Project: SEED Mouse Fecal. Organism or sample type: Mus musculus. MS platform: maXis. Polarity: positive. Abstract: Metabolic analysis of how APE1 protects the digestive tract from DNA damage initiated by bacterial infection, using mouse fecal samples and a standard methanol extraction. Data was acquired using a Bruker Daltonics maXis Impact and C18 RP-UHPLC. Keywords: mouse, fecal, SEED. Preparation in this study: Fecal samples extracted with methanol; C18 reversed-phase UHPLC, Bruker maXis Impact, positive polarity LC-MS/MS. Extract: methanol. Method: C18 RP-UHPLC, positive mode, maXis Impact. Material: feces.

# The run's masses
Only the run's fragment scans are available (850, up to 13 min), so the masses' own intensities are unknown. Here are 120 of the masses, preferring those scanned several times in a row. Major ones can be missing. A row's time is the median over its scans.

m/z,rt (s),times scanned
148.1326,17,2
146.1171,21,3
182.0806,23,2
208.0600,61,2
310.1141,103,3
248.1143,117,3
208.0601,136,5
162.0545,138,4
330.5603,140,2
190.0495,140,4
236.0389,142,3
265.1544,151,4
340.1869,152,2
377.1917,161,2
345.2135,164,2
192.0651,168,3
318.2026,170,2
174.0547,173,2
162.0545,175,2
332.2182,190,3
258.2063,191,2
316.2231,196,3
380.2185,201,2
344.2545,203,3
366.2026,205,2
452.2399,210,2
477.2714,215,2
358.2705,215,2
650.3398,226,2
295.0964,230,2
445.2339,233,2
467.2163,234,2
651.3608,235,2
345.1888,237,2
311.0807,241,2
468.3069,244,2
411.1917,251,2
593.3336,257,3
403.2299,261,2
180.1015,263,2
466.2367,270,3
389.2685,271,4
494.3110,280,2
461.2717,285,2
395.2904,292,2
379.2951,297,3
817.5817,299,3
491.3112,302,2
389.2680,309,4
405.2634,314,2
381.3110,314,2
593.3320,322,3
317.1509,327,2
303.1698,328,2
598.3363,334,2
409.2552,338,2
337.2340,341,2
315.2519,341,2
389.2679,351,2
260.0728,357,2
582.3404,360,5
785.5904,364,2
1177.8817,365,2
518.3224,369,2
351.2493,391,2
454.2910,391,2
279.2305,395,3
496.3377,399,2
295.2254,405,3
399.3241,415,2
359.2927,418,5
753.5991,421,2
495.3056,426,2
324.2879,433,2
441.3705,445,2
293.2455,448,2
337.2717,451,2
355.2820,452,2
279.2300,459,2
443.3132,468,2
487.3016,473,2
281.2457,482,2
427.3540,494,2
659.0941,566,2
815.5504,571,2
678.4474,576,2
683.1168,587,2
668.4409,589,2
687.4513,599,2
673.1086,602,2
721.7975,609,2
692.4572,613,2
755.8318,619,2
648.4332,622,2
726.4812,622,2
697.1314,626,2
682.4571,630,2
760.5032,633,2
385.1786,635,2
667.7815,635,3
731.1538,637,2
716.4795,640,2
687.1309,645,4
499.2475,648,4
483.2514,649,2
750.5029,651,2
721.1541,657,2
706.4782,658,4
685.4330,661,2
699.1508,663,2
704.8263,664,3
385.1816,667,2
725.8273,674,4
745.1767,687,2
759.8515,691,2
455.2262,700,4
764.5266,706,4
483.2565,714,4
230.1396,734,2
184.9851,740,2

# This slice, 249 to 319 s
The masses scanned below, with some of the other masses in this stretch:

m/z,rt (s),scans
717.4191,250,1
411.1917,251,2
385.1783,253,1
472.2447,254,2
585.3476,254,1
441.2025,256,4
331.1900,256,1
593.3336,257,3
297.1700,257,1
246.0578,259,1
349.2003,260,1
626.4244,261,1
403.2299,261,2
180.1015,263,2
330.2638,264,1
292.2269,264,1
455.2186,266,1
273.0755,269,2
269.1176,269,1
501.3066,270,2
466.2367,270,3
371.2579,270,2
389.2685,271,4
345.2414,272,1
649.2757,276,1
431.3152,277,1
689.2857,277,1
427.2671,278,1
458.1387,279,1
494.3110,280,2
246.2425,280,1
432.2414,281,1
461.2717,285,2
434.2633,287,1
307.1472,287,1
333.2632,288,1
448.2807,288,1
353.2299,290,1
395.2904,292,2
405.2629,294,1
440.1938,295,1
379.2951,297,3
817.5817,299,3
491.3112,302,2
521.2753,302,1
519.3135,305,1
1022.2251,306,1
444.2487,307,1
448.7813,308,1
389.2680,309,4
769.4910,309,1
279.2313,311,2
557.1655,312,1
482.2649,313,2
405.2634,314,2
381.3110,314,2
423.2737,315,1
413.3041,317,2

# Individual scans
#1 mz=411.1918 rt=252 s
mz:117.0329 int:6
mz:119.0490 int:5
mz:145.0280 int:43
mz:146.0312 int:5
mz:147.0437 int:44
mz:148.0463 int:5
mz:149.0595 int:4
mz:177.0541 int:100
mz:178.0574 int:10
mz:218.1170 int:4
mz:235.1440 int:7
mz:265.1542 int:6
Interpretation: [M+H]+ of C23H26N2O5, probably COc1cc(C=CC(=O)NCCCCNC(=O)C=Cc2ccc(O)cc2)ccc1O. (p = 0.73).
Peaks:
- 265.1542 C14H21N2O3+ loss of C9H6O2
- 235.1440 C13H19N2O2+ from *NCCCCNC(=O)C=Cc1ccc(O)cc1
- 177.0541 C10H9O3+ feruloyl acylium
- 149.0595 C9H9O2+
- 147.0437 C9H7O2+ coumaroyl acylium
- 145.0280 C9H5O2+
- 119.0490 C8H7O+ from *C=Cc1ccc(O)cc1
- 117.0329 C8H5O+
Ranked candidates for C23H26N2O5 [M+H]+:
- COc1cc(C=CC(=O)NCCCCNC(=O)C=Cc2ccc(O)cc2)ccc1O: 73%
- Coumaroyl feruloylputrescine, COc1cc(C=CC(=O)N(CCCCN)C(=O)C=Cc2ccc(O)cc2)ccc1O: 4%
- not listed: 23%

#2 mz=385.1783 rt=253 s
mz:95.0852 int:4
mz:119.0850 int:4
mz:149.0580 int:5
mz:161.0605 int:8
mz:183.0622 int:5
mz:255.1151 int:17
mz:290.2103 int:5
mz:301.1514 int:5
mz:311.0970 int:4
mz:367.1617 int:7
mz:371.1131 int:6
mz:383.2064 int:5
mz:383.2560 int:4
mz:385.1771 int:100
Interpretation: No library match. No formula scored well. Fragments with one fitting formula: 119.0850 C9H11+, 95.0852 C7H11+.

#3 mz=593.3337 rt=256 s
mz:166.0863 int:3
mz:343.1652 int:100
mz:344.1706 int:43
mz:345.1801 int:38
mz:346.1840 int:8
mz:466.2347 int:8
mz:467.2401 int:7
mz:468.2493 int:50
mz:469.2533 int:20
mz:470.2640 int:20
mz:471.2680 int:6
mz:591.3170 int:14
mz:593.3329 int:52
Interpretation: C33H45N4O6+; most likely C33H44N4O6 as [M+H]+. No structure assigned. (p = 0.88). Likely class: Tetrapyrroles and derivatives.
Peaks:
- 593.3329 precursor
- 467.2401 C28H35O6+ loss of C5H10N4
- 345.1801 C19H25N2O4+
Ranked candidates for C33H44N4O6 [M+H]+:
- CCC1=C(C)C(=O)NC1CC1=NC(=Cc2[nH]c(CC3NC(=O)C(CC)C3C)c(C)c2CCC(=O)O)C(CCC(=O)O)=C1C (in silico): 12%
- CCC=C(C)C(Cc1[nH]c(C=C2N=C(CC3NC(=O)C(C)=C3CC)C(C)=C2CCC(=O)O)c(CCC(=O)O)c1C)NC=O: 4%
- not listed: 84%

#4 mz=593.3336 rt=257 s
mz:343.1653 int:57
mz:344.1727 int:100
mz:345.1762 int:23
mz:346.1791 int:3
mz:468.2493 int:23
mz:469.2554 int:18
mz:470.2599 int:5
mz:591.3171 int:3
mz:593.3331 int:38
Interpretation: C33H45N4O6+; most likely C33H44N4O6 as [M+H]+. No structure assigned. (p = 0.73).
Peaks:
- 593.3331 precursor
- 469.2554 C28H37O6+ loss of C5H8N4
- 344.1727 C22H22N3O+
Ranked candidates for C33H44N4O6 [M+H]+:
- CCC1=C(C)C(Cc2[nH]c(C=C3N=C(CC4NC(=O)C(C)C4CC)C(C)=C3CCC(=O)O)c(CCC(=O)O)c2C)NC1=O (in silico): 16%
- not listed: 84%

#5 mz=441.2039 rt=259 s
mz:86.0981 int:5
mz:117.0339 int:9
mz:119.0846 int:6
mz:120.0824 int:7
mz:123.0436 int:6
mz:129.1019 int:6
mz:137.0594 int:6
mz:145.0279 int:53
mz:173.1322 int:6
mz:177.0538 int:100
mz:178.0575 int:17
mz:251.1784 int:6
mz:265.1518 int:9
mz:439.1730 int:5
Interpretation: [M+H]+ of C24H28N2O6, probably Diferuloyl putrescine, COc1cc(C=CC(=O)NCCCCNC(=O)C=Cc2ccc(O)c(OC)c2)ccc1O. (p = 0.78).
Peaks:
- 265.1518 C14H21N2O3+ from *NCCCCNC(=O)C=Cc1ccc(O)c(OC)c1
- 251.1784 C19H23+ loss of C5H6N2O6
- 177.0538 C10H9O3+ feruloyl acylium
- 173.1322 C13H17+
- 145.0279 C9H5O2+
- 137.0594 C8H9O2+
- 129.1019 C6H13N2O+
- 119.0846 C9H11+
- 117.0339 C8H5O+
Ranked candidates for C24H28N2O6 [M+H]+:
- Diferuloyl putrescine, COc1cc(C=CC(=O)NCCCCNC(=O)C=Cc2ccc(O)c(OC)c2)ccc1O: 78%
- not listed: 22%

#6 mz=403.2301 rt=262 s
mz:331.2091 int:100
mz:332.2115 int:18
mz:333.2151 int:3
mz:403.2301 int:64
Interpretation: C18H36NaO8+; most likely C18H36O8 as [M+Na]+. No structure assigned. (p = 0.85)

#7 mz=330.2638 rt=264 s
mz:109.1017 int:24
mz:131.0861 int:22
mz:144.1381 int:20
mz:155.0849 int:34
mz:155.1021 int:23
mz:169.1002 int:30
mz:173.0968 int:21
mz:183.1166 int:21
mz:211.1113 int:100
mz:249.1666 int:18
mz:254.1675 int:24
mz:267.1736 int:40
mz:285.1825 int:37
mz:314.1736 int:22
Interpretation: The ion is C18H36NO4+. A better scan would help confirm this. Much of the strong signal is not assigned to this ion.

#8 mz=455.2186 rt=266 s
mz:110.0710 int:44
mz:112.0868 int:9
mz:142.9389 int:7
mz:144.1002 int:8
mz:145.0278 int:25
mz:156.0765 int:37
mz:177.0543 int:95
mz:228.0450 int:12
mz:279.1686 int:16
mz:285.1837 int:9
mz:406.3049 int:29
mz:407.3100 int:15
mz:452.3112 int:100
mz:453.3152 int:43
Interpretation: Ion formula probably C25H31N2O6+. A better scan would help confirm this. (p = 0.67).
Peaks:
- 285.1837 C19H25O2+ loss of C6H6N2O4
- 279.1686 C15H23N2O3+ loss of C10H8O3
- 177.0543 C10H9O3+
- 145.0278 C9H5O2+
- 144.1002 C7H14NO2+
Ranked candidates for C25H30N2O6 [M+H]+:
- COc1cc(C=CC(=O)NCCCCCNC(=O)C=Cc2ccc(O)c(OC)c2)ccc1O (in silico): 13%
- not listed: 87%

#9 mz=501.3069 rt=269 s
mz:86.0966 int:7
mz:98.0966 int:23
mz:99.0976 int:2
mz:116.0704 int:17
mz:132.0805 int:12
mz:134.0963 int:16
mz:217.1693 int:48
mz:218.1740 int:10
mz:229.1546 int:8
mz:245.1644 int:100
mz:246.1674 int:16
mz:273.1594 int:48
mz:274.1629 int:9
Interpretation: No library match. No formula scored well. Fragments with one fitting formula: 134.0963 C9H12N+, 132.0805 C9H10N+, 116.0704 C5H10NO2+, 98.0966 C6H12N+, 86.0966 C5H12N+.

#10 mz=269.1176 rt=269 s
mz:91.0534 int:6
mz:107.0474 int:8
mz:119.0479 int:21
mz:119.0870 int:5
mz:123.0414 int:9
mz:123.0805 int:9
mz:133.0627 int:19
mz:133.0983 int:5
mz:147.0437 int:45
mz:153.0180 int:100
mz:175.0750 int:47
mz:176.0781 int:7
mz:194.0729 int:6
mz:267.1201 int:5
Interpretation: The ion is C17H17O3+. A better scan would help confirm this. Much of the strong signal is not assigned to this ion.

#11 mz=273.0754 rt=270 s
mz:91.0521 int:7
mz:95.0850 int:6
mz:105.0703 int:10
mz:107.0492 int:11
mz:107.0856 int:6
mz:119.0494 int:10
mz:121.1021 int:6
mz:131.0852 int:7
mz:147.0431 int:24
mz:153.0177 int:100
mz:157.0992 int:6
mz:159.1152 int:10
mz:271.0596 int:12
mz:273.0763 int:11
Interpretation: Tentatively Naringenin chalcone, O=C(C=Cc1ccc(O)cc1)c1c(O)cc(O)cc1O or a related isomer (C15H12O5, [M+H]+). (p = 0.66).
Peaks:
- 273.0763 precursor
- 153.0177 C7H5O4+ loss of C8H8O
- 147.0431 C9H7O2+ loss of C6H6O3
- 119.0494 C8H7O+ loss of C7H6O4
- 107.0492 C7H7O+ loss of C8H6O4
- 105.0703 C8H9+ loss of C7H4O5
Ranked candidates for C15H12O5 [M+H]+:
- Naringenin chalcone, O=C(C=Cc1ccc(O)cc1)c1c(O)cc(O)cc1O: 48%
- naringenin, O=C1CC(c2ccc(O)cc2)Oc2cc(O)cc(O)c21: 10%
- 4',5,8-Trihydroxyflavanone, O=C1CC(c2ccc(O)cc2)Oc2c(O)ccc(O)c21: 3%
- not listed: 39%

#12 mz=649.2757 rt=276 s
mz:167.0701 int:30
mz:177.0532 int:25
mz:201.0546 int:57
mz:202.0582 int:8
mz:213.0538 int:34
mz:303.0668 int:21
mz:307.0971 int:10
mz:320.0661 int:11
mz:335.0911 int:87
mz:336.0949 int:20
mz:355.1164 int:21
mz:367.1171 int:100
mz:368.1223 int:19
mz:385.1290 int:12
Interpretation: C35H41N2O10+; most likely C35H40N2O10 as [M+H]+. No structure assigned. (p = 0.84).
Peaks:
- 367.1171 C21H19O6+
- 355.1164 C20H19O6+
- 335.0911 C20H15O5+
- 320.0661 C19H12O5+•
- 213.0538 C13H9O3+
- 201.0546 C12H9O3+
- 177.0532 C10H9O3+
- 167.0701 C9H11O3+
Ranked candidates for C35H40N2O10 [M+H]+:
- COc1cc(C=CC(=O)NCCCCNC(=O)C=Cc2cc(OC)c3c(c2)C(CO)C(c2cc(OC)c(O)c(OC)c2)O3)ccc1O (in silico): 10%
- not listed: 90%

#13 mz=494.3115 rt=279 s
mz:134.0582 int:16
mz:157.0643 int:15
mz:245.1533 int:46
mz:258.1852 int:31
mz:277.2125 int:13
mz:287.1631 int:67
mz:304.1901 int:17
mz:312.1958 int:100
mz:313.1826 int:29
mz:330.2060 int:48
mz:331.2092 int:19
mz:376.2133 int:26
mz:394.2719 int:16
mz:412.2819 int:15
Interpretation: C27H44NO7+; most likely C27H43NO7 as [M+H]+. No structure assigned. A better scan would help confirm this. (p = 0.77).
Peaks:
- 412.2819 C26H38NO3+
- 394.2719 C26H36NO2+
- 330.2060 C20H28NO3+ loss of C7H16O4
- 304.1901 C18H26NO3+ loss of C9H18O4
- 287.1631 C18H23O3+
- 258.1852 C17H24NO+
- 245.1533 C16H21O2+
- 157.0643 C11H9O+

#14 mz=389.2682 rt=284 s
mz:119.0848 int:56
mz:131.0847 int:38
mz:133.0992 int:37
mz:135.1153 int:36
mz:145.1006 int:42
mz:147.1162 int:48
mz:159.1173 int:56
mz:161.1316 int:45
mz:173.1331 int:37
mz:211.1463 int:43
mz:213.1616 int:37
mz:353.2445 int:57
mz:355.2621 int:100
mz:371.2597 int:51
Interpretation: The ion is C24H37O4+. (p = 0.99).
Peaks:
- 353.2445 C24H33O2+ loss of 2 H2O
- 213.1616 C16H21+ loss of C8H16O4
- 211.1463 C16H19+ loss of C8H18O4
- 161.1316 C12H17+
- 147.1162 C11H15+
- 145.1006 C11H13+
- 135.1153 C10H15+
- 131.0847 C10H11+
- 119.0848 C9H11+

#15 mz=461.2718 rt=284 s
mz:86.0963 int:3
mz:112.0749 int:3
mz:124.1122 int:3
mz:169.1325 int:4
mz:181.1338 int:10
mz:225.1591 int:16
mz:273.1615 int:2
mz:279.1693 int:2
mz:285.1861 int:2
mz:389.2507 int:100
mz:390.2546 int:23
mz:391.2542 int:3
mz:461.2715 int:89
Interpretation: C21H42NaO9+; most likely C21H42O9 as [M+Na]+. No structure assigned. A better scan would help confirm this. (p = 0.89).
Ranked candidates for C21H42O9 [M+Na]+:
- CCCCCCOCCOCCOCCOCCOCCOCCOCCC(=O)O: 31%
- CC(O)COC(C)COC(C)COC(C)COC(C)COC(C)COCCC(=O)O: 14%
- not listed: 55%

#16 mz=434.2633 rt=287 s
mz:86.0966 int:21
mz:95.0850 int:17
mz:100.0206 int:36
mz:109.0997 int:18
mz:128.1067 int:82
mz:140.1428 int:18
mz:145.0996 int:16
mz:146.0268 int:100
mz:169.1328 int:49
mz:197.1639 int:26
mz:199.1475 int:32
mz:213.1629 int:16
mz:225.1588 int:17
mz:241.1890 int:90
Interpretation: Ion formula probably C23H36N3O5+. A better scan would help confirm this. (p = 0.73).
Peaks:
- 241.1890 C13H25N2O2+ loss of C10H11NO3
- 225.1588 C12H21N2O2+
- 213.1629 C16H21+
- 199.1475 C15H19+
- 197.1639 C11H21N2O+
- 169.1328 C9H17N2O+
- 145.0996 C11H13+
- 140.1428 C9H18N+
- 128.1067 C7H14NO+
- 109.0997 C8H13+
- 95.0850 C7H11+
- 86.0966 C5H12N+

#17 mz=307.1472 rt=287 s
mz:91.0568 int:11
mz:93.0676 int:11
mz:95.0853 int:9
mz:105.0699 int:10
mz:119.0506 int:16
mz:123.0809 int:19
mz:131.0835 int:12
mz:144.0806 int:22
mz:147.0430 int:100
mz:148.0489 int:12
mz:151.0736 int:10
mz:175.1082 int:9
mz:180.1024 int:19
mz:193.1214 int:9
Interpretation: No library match. No formula scored well. Fragments with one fitting formula: 144.0806 C10H10N+, 123.0809 C8H11O+, 105.0699 C8H9+, 95.0853 C7H11+.

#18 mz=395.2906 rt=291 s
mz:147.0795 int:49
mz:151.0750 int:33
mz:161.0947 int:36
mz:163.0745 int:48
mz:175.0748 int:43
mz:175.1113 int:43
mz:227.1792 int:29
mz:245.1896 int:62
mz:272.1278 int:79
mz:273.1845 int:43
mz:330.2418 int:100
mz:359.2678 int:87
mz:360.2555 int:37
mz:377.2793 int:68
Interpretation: C22H39N2O4+; most likely C22H38N2O4 as [M+H]+. No structure assigned. A better scan would help confirm this. (p = 0.70).
Peaks:
- 377.2793 C22H37N2O3+ loss of H2O
- 359.2678 C22H35N2O2+ loss of 2 H2O
- 330.2418 C21H32NO2+
- 245.1896 C17H25O+ loss of C5H14N2O3
- 175.1113 C12H15O+
- 175.0748 C11H11O2+
- 163.0745 C10H11O2+
- 161.0947 C11H13O+
- 151.0750 C9H11O2+
- 147.0795 C10H11O+

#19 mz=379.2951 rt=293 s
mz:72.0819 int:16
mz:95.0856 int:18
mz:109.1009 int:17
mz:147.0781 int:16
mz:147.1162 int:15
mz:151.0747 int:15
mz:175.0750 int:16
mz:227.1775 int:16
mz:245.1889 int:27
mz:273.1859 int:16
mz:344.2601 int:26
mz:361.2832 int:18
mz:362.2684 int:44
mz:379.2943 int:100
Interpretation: Ion formula probably C22H39N2O3+. (p = 0.69).
Peaks:
- 379.2943 precursor
- 362.2684 C22H36NO3+ loss of NH3
- 361.2832 C22H37N2O2+ loss of H2O
- 245.1889 C17H25O+ loss of C5H14N2O2
- 175.0750 C11H11O2+
- 151.0747 C9H11O2+
- 147.1162 C11H15+
- 109.1009 C8H13+
- 95.0856 C7H11+

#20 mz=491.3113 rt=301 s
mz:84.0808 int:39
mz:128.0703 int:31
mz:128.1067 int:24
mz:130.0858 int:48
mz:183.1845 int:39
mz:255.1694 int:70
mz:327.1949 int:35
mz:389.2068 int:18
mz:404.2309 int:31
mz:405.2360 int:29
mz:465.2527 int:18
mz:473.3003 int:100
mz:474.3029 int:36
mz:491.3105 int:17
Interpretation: Ion formula probably C27H43N2O6+. A better scan would help confirm this. (p = 0.75).
Peaks:
- 491.3105 precursor
- 473.3003 C27H41N2O5+ loss of H2O
- 405.2360 C22H33N2O5+ loss of C5H10O
- 389.2068 C21H29N2O5+ loss of C6H14O
- 327.1949 C21H27O3+ loss of C6H16N2O3
- 255.1694 C13H23N2O3+
- 183.1845 C11H23N2+
- 130.0858 C6H12NO2+
- 128.1067 C7H14NO+
- 128.0703 C6H10NO2+
- 84.0808 C5H10N+

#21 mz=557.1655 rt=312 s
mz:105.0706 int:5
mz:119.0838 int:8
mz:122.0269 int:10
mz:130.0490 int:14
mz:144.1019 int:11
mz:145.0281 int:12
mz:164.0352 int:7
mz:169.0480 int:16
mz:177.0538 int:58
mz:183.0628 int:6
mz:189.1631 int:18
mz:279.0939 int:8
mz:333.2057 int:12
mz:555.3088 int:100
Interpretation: Ion formula probably C28H29O12+. A better scan would help confirm this.

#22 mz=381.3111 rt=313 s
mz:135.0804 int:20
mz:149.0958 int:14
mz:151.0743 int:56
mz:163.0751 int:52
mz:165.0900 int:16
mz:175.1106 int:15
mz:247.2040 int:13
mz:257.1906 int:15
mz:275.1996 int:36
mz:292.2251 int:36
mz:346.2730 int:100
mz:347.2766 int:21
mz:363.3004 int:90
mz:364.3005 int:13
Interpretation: Ion formula probably C22H41N2O3+. (p = 0.55).
Peaks:
- 363.3004 C22H39N2O2+ loss of H2O
- 346.2730 C22H36NO2+ loss of H2O + NH3
- 292.2251 C18H30NO2+ loss of C4H11NO
- 247.2040 C17H27O+ loss of C5H14N2O2
- 175.1106 C12H15O+
- 165.0900 C10H13O2+
- 163.0751 C10H11O2+
- 151.0743 C9H11O2+
- 149.0958 C10H13O+
- 135.0804 C9H11O+

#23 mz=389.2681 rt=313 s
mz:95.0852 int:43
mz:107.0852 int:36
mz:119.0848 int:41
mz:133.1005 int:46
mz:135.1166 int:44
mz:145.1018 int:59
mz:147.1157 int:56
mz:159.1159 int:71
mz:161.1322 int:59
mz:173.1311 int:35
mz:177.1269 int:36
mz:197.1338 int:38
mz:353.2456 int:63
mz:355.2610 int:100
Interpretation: The ion is C24H37O4+. (p = 1.00). Likely class: Steroids and steroid derivatives.
Peaks:
- 353.2456 C24H33O2+ loss of 2 H2O
- 177.1269 C12H17O+
- 173.1311 C13H17+
- 161.1322 C12H17+
- 159.1159 C12H15+
- 147.1157 C11H15+
- 135.1166 C10H15+
- 133.1005 C10H13+
- 119.0848 C9H11+
- 107.0852 C8H11+
- 95.0852 C7H11+

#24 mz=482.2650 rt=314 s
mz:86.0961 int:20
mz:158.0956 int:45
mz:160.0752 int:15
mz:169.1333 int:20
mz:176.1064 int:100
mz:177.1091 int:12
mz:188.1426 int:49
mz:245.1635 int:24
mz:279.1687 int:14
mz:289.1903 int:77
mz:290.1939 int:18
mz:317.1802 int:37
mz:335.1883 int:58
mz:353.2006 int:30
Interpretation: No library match. No formula scored well. Fragments with one fitting formula: 169.1333 C9H17N2O+, 158.0956 C11H12N+, 86.0961 C5H12N+.

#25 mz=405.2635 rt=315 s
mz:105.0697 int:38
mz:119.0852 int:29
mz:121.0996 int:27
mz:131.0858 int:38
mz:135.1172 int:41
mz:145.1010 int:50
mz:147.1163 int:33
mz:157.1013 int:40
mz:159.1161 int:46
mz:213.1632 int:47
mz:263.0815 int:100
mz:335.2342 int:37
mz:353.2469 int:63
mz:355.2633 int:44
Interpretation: The ion is C24H37O5+. (p = 1.00).
Peaks:
- 213.1632 C16H21+ loss of C8H16O5
- 159.1161 C12H15+
- 157.1013 C12H13+
- 147.1163 C11H15+
- 145.1010 C11H13+
- 135.1172 C10H15+
- 131.0858 C10H11+
- 121.0996 C9H13+
- 119.0852 C9H11+
- 105.0697 C8H9+

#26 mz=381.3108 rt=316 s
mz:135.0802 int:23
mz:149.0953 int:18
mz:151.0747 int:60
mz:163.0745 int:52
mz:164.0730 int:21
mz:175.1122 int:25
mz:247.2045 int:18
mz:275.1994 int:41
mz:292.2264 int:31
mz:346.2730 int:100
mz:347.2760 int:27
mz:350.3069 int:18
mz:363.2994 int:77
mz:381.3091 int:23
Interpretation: Ion formula probably C22H41N2O3+. (p = 0.55).
Peaks:
- 381.3091 precursor
- 363.2994 C22H39N2O2+ loss of H2O
- 346.2730 C22H36NO2+ loss of H2O + NH3
- 292.2264 C18H30NO2+ loss of C4H11NO
- 247.2045 C17H27O+ loss of C5H14N2O2
- 175.1122 C12H15O+
- 163.0745 C10H11O2+
- 151.0747 C9H11O2+
- 149.0953 C10H13O+
- 135.0802 C9H11O+

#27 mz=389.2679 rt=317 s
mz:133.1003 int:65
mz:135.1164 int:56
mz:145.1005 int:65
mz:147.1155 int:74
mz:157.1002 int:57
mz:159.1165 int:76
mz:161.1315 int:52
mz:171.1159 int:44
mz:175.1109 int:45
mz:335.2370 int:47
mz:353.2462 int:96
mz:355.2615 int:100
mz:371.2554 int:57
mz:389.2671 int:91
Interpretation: The ion is C24H37O4+. (p = 1.00).
Peaks:
- 389.2671 precursor
- 371.2554 C24H35O3+ loss of H2O
- 353.2462 C24H33O2+ loss of 2 H2O
- 335.2370 C24H31O+ loss of 3 H2O
- 175.1109 C12H15O+
- 171.1159 C13H15+
- 161.1315 C12H17+
- 159.1165 C12H15+
- 157.1002 C12H13+
- 147.1155 C11H15+
- 145.1005 C11H13+
- 135.1164 C10H15+
- 133.1003 C10H13+
Ranked candidates for C24H36O4 [M+H]+:
- 3,7-Diketocholanic acid, CC(CCC(=O)O)C1CCC2C3C(=O)CC4CC(=O)CCC4(C)C3CCC12C: 7%
- 3,6-Diketocholanic acid, CC(CCC(=O)O)C1CCC2C3CC(=O)C4CC(=O)CCC4(C)C3CCC12C: 4%
- not listed: 89%

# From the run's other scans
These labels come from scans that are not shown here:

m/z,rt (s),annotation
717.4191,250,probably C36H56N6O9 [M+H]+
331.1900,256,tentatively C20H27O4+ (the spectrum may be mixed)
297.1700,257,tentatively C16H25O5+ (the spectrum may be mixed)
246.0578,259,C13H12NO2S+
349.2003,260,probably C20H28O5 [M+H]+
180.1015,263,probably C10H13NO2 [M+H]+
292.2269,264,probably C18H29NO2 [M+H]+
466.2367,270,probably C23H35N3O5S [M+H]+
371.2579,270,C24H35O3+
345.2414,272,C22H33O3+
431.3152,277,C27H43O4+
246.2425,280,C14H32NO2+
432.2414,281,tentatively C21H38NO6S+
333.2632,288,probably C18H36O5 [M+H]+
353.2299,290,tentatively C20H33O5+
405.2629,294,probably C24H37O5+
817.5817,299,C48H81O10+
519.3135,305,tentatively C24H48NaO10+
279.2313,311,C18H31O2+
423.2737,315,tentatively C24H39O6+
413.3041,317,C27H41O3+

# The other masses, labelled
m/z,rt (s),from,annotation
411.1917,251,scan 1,"likely COc1cc(C=CC(=O)NCCCCNC(=O)C=Cc2ccc(O)cc2)ccc1O, C23H26N2O5 [M+H]+"
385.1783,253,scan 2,unlabelled
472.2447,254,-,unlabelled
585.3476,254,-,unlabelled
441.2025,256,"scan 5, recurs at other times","likely Diferuloyl putrescine, C24H28N2O6 [M+H]+ (perhaps background, or a peak's tail)"
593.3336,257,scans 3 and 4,probably C33H44N4O6 [M+H]+
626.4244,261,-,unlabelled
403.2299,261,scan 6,probably C18H36O8 [M+Na]+
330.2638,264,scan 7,probably C18H36NO4+ (the spectrum may be mixed)
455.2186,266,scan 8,tentatively C25H31N2O6+
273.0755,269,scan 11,"tentatively Naringenin chalcone or an isomer, C15H12O5 [M+H]+"
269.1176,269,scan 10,probably C17H17O3+ (the spectrum may be mixed)
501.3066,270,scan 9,unlabelled
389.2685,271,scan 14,C24H37O4+
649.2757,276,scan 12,probably C35H40N2O10 [M+H]+
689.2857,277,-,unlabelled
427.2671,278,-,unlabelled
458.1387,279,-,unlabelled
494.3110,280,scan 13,probably C27H43NO7 [M+H]+
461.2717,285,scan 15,probably C21H42O9 [M+Na]+
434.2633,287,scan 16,tentatively C23H36N3O5+
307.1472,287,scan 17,unlabelled
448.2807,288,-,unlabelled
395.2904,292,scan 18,probably C22H38N2O4 [M+H]+
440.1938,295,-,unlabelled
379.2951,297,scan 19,tentatively C22H39N2O3+
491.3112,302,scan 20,tentatively C27H43N2O6+
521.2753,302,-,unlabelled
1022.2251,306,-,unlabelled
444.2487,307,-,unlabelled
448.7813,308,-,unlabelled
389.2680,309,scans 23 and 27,C24H37O4+
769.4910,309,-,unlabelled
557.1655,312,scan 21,tentatively C28H29O12+
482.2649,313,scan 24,unlabelled
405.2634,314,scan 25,C24H37O5+
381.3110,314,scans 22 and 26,tentatively C22H41N2O3+